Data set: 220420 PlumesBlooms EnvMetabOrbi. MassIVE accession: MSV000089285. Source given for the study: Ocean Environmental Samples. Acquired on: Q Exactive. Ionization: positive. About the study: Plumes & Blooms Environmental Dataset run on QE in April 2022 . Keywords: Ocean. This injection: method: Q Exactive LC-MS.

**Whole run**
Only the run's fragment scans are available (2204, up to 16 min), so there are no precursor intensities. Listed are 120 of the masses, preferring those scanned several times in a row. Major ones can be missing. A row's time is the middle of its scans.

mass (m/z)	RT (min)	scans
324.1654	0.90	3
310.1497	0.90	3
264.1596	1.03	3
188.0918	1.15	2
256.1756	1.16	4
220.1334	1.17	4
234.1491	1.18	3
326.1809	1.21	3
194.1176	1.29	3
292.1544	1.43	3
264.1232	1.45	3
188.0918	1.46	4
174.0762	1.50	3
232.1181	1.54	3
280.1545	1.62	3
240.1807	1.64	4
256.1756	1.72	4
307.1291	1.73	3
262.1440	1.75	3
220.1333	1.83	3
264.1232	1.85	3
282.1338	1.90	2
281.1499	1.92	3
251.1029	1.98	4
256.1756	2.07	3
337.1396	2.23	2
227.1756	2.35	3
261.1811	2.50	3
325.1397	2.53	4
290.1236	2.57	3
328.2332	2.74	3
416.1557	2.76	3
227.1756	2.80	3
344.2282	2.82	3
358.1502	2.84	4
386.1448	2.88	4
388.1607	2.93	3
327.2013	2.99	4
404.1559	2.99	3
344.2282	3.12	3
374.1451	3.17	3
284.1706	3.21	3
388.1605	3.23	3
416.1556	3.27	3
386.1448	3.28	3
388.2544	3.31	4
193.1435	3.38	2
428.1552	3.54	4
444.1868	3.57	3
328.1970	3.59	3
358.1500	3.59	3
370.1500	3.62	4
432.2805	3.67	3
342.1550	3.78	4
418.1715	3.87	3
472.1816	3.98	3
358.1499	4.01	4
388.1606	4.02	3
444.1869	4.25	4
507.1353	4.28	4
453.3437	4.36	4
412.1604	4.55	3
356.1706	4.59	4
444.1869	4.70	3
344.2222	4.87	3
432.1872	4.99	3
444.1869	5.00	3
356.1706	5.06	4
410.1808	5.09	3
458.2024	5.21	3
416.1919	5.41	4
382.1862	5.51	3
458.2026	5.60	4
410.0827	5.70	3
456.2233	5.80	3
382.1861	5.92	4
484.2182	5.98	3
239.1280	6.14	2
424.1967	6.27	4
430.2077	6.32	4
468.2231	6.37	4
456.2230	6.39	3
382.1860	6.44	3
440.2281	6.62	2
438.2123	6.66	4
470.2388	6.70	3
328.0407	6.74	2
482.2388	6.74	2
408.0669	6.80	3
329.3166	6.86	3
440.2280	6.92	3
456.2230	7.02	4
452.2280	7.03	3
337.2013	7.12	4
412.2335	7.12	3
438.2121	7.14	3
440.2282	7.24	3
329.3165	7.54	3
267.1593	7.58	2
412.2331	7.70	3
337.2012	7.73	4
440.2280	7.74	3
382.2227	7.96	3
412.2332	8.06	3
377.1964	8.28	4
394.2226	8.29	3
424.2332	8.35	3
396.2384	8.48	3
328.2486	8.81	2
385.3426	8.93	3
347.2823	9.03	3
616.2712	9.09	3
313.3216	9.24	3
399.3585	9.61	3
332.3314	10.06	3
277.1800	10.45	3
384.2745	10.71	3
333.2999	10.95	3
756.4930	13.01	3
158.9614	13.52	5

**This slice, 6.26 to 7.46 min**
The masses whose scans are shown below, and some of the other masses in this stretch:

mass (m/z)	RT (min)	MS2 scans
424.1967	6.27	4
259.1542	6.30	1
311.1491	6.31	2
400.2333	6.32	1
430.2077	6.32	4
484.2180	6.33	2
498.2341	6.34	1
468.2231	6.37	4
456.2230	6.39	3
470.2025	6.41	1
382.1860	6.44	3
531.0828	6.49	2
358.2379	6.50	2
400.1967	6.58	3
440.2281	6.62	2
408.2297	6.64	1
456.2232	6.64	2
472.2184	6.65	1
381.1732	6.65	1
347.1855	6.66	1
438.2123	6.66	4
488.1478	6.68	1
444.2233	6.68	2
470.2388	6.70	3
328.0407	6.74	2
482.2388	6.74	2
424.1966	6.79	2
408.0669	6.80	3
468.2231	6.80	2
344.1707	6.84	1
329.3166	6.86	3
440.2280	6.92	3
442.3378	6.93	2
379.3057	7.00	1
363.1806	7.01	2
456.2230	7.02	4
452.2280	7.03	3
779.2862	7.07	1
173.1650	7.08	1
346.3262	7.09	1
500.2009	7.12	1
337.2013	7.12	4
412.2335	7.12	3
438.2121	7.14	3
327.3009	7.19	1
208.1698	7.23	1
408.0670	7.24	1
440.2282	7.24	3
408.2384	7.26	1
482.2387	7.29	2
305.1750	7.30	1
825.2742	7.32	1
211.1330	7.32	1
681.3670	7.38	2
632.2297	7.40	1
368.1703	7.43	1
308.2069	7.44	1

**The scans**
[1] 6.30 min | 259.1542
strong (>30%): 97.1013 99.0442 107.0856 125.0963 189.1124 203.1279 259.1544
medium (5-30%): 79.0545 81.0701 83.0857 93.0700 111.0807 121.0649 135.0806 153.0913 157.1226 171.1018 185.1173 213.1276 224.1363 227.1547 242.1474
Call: Mass differences fit C6H10O5 to 97.1013. C13H23O5+; most likely C13H22O5 as [M+H]+. No structure assigned. Estimated probability 0.70.
Chance of each structure for C13H22O5 [M+H]+: O=C(O)CCCCCCCC(=O)OCC=CCO (in silico) (6%) | 10-(oxiran-2-ylmethoxy)-10-oxodecanoic acid, O=C(O)CCCCCCCCC(=O)OCC1CO1 (5%) | other (89%)

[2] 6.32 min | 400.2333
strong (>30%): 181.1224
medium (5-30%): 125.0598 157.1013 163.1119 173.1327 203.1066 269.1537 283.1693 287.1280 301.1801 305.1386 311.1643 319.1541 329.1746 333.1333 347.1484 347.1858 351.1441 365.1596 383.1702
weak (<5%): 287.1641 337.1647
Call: Ion formula probably C20H34NO7+. This ion alone may not settle the call. Estimated probability 0.88.

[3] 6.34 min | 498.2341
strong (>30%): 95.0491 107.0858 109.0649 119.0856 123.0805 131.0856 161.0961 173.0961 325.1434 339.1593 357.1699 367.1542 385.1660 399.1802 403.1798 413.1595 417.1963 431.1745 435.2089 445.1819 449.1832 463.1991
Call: Ion formula C24H36NO10+; adduct and structure open. Estimated probability 1.00.

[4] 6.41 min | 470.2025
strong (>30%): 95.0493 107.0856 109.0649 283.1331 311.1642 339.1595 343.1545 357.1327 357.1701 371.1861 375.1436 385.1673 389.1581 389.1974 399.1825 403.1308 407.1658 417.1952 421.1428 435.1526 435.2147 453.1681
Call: Ion formula C22H32NO10+; adduct and structure open. Estimated probability 0.99.

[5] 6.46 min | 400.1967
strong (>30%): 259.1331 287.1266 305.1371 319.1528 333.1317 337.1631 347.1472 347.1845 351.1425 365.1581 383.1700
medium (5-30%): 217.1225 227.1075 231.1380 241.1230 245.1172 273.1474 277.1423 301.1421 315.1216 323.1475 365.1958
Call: Mass differences fit NH3 to 383.1700. Ion formula C19H30NO8+; adduct and structure open.

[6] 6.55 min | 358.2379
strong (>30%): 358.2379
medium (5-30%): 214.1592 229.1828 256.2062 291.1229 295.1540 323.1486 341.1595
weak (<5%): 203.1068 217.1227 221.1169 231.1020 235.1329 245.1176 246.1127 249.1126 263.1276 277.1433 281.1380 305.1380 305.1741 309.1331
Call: Ion formula probably C22H32NO3+. Estimated probability 0.64.

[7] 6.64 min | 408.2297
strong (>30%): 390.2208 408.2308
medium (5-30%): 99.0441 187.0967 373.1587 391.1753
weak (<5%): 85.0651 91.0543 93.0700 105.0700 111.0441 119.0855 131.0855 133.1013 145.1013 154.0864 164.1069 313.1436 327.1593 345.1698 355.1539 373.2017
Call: Low-mass fragments fit 154.0864 C8H12NO2+, 111.0441 C6H7O2+, 99.0441 C5H7O2+, 93.0700 C7H9+, 91.0543 C7H7+. Formula candidates: C22H35NO4P+, score 0.30. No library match.

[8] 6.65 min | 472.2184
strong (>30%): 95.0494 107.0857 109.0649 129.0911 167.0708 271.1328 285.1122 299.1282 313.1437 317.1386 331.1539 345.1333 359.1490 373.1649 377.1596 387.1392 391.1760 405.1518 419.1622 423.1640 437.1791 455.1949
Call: Ion formula C22H34NO10+; adduct and structure open. Estimated probability 1.00.

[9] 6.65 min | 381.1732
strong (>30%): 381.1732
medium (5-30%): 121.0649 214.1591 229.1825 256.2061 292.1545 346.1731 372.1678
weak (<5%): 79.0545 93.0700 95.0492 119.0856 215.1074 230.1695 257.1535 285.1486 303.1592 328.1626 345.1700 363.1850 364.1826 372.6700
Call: Low-mass fragments fit 121.0649 C8H9O+, 119.0856 C9H11+, 95.0492 C6H7O+, 93.0700 C7H9+, 79.0545 C6H7+. No confident formula. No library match.

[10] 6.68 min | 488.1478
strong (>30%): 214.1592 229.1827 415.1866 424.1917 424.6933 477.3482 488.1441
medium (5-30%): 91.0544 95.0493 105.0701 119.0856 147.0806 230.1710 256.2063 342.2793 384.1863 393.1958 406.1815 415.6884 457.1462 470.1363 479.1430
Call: Mass differences fit H2O to 470.1363. Low-mass fragments fit 119.0856 C9H11+, 105.0701 C8H9+, 95.0493 C6H7O+, 91.0544 C7H7+. No confident formula. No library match.

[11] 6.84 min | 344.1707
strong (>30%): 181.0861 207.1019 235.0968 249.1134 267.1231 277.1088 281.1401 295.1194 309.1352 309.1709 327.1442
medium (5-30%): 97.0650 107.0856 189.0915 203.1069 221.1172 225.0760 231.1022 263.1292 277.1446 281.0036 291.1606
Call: Mass differences fit NH3 to 327.1442. C16H26NO7+; most likely C16H22O7 as [M+NH4]+. No structure assigned. Estimated probability 0.99.

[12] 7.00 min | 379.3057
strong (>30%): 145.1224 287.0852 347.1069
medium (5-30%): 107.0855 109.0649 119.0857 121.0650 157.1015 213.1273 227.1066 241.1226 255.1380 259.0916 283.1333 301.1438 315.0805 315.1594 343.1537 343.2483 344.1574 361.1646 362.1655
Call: Ion formula probably C20H43O6+. The call may need more than this one scan. Some main peaks are unassigned, so the spectrum may be mixed.

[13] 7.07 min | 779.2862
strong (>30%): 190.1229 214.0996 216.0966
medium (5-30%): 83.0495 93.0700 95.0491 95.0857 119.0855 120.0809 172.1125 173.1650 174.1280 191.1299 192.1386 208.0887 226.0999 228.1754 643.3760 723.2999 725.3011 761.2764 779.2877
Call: Mass differences fit H2O to 761.2764. Low-mass fragments fit 174.1280 C12H16N+, 173.1650 C9H21N2O+, 95.0857 C7H11+, 93.0700 C7H9+, 83.0495 C5H7O+. No confident formula. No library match.

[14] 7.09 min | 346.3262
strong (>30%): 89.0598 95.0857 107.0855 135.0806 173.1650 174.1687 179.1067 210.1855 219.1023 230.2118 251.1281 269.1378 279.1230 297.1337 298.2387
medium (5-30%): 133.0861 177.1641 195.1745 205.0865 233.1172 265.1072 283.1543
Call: Low-mass fragments fit 135.0806 C9H11O+, 133.0861 C6H13O3+, 107.0855 C8H11+, 95.0857 C7H11+, 89.0598 C4H9O2+. No confident formula. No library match.

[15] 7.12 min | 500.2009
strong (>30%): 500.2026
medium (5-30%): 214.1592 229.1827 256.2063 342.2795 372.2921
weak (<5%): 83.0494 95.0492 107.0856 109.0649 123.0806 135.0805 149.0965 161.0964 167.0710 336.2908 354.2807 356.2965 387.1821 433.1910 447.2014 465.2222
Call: Low-mass fragments fit 149.0965 C10H13O+, 135.0805 C9H11O+, 123.0806 C8H11O+, 109.0649 C7H9O+, 107.0856 C8H11+. No confident formula. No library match.

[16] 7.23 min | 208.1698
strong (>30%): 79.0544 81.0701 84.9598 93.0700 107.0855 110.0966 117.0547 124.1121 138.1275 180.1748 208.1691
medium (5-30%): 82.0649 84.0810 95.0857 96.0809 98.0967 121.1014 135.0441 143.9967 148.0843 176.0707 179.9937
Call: Mass differences fit CO to 180.1748. Ion formula probably C13H22NO+. Estimated probability 0.58.

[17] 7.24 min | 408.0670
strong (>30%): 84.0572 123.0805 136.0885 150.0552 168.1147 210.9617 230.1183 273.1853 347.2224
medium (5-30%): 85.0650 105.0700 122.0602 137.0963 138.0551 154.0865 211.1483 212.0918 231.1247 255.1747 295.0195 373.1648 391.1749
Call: Low-mass fragments fit 154.0865 C8H12NO2+, 137.0963 C9H13O+, 123.0805 C8H11O+, 105.0700 C8H9+, 85.0650 C5H9O+. No confident formula. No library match.

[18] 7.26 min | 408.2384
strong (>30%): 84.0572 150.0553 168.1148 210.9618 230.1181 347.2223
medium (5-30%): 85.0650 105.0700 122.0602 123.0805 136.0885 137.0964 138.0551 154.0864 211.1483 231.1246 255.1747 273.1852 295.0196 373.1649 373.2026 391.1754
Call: Mass differences fit H2O + NH3 to 373.2026. Ion formula C22H34NO6+; adduct and structure open. Estimated probability 0.95.

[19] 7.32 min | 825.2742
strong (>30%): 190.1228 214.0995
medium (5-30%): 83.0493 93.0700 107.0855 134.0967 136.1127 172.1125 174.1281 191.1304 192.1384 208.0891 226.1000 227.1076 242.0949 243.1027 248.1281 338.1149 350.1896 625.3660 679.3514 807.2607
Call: Low-mass fragments fit 174.1281 C12H16N+, 172.1125 C12H14N+, 134.0967 C9H12N+, 93.0700 C7H9+, 83.0493 C5H7O+. No confident formula. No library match.

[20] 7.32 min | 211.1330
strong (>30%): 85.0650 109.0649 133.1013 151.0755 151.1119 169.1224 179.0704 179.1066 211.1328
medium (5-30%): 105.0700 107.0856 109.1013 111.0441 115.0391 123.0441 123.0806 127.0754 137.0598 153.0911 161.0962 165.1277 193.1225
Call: Mass differences fit H2O to 193.1225, CH4O to 179.1066, C2H2O to 169.1224, C2H4O2 to 151.1119. Ion formula C12H19O3+; adduct and structure open. Estimated probability 1.00.

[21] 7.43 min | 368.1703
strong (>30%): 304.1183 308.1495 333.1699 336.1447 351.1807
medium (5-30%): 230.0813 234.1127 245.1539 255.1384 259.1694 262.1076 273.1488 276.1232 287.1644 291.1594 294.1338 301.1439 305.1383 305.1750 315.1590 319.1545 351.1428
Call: Mass differences fit CH4O to 336.1447, C2H4O2 to 308.1495. C18H26NO7+; most likely C18H25NO7 as [M+H]+. No structure assigned. Estimated probability 0.85.

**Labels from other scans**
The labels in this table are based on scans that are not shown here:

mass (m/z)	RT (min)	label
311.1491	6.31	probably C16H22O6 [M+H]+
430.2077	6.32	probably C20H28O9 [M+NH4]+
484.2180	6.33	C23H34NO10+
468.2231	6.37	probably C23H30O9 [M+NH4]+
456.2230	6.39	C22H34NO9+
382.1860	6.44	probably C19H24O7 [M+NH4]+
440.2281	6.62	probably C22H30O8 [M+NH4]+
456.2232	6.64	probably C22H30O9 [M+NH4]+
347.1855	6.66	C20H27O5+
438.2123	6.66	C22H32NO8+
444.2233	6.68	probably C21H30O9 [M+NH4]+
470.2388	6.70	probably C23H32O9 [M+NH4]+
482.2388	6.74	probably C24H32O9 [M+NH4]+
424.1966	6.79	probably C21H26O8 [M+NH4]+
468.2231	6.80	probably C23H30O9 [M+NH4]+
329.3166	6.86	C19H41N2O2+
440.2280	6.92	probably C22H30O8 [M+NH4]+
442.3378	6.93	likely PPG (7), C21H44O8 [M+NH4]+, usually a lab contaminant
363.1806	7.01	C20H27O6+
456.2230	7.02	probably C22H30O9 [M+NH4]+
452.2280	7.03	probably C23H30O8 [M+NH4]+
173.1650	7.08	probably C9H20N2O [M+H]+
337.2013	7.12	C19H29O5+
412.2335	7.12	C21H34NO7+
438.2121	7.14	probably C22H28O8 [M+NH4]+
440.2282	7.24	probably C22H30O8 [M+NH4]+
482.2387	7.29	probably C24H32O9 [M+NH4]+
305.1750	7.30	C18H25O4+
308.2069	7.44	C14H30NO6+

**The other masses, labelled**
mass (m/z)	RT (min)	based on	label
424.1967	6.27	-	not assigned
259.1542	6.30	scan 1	probably C13H22O5 [M+H]+
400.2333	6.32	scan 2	tentatively C20H34NO7+
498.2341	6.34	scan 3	C24H36NO10+
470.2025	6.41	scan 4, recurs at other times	C22H32NO10+ (perhaps background, or a peak's tail)
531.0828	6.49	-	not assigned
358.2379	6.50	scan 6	tentatively C22H32NO3+
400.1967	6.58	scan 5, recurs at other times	probably C19H30NO8+ (perhaps background, or a peak's tail)
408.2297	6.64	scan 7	not assigned
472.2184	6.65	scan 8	C22H34NO10+
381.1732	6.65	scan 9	not assigned
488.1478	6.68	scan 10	not assigned
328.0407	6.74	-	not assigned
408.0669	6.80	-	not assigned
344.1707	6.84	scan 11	probably C16H22O7 [M+NH4]+
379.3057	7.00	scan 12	tentatively C20H43O6+ (the spectrum may be mixed)
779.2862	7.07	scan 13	not assigned
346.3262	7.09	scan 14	not assigned
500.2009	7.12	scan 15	not assigned
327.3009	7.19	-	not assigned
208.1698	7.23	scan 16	tentatively C13H22NO+
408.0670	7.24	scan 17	not assigned
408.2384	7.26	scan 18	C22H34NO6+
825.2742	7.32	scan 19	not assigned
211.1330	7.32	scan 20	C12H19O3+
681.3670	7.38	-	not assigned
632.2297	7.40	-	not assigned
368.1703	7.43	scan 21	probably C18H25NO7 [M+H]+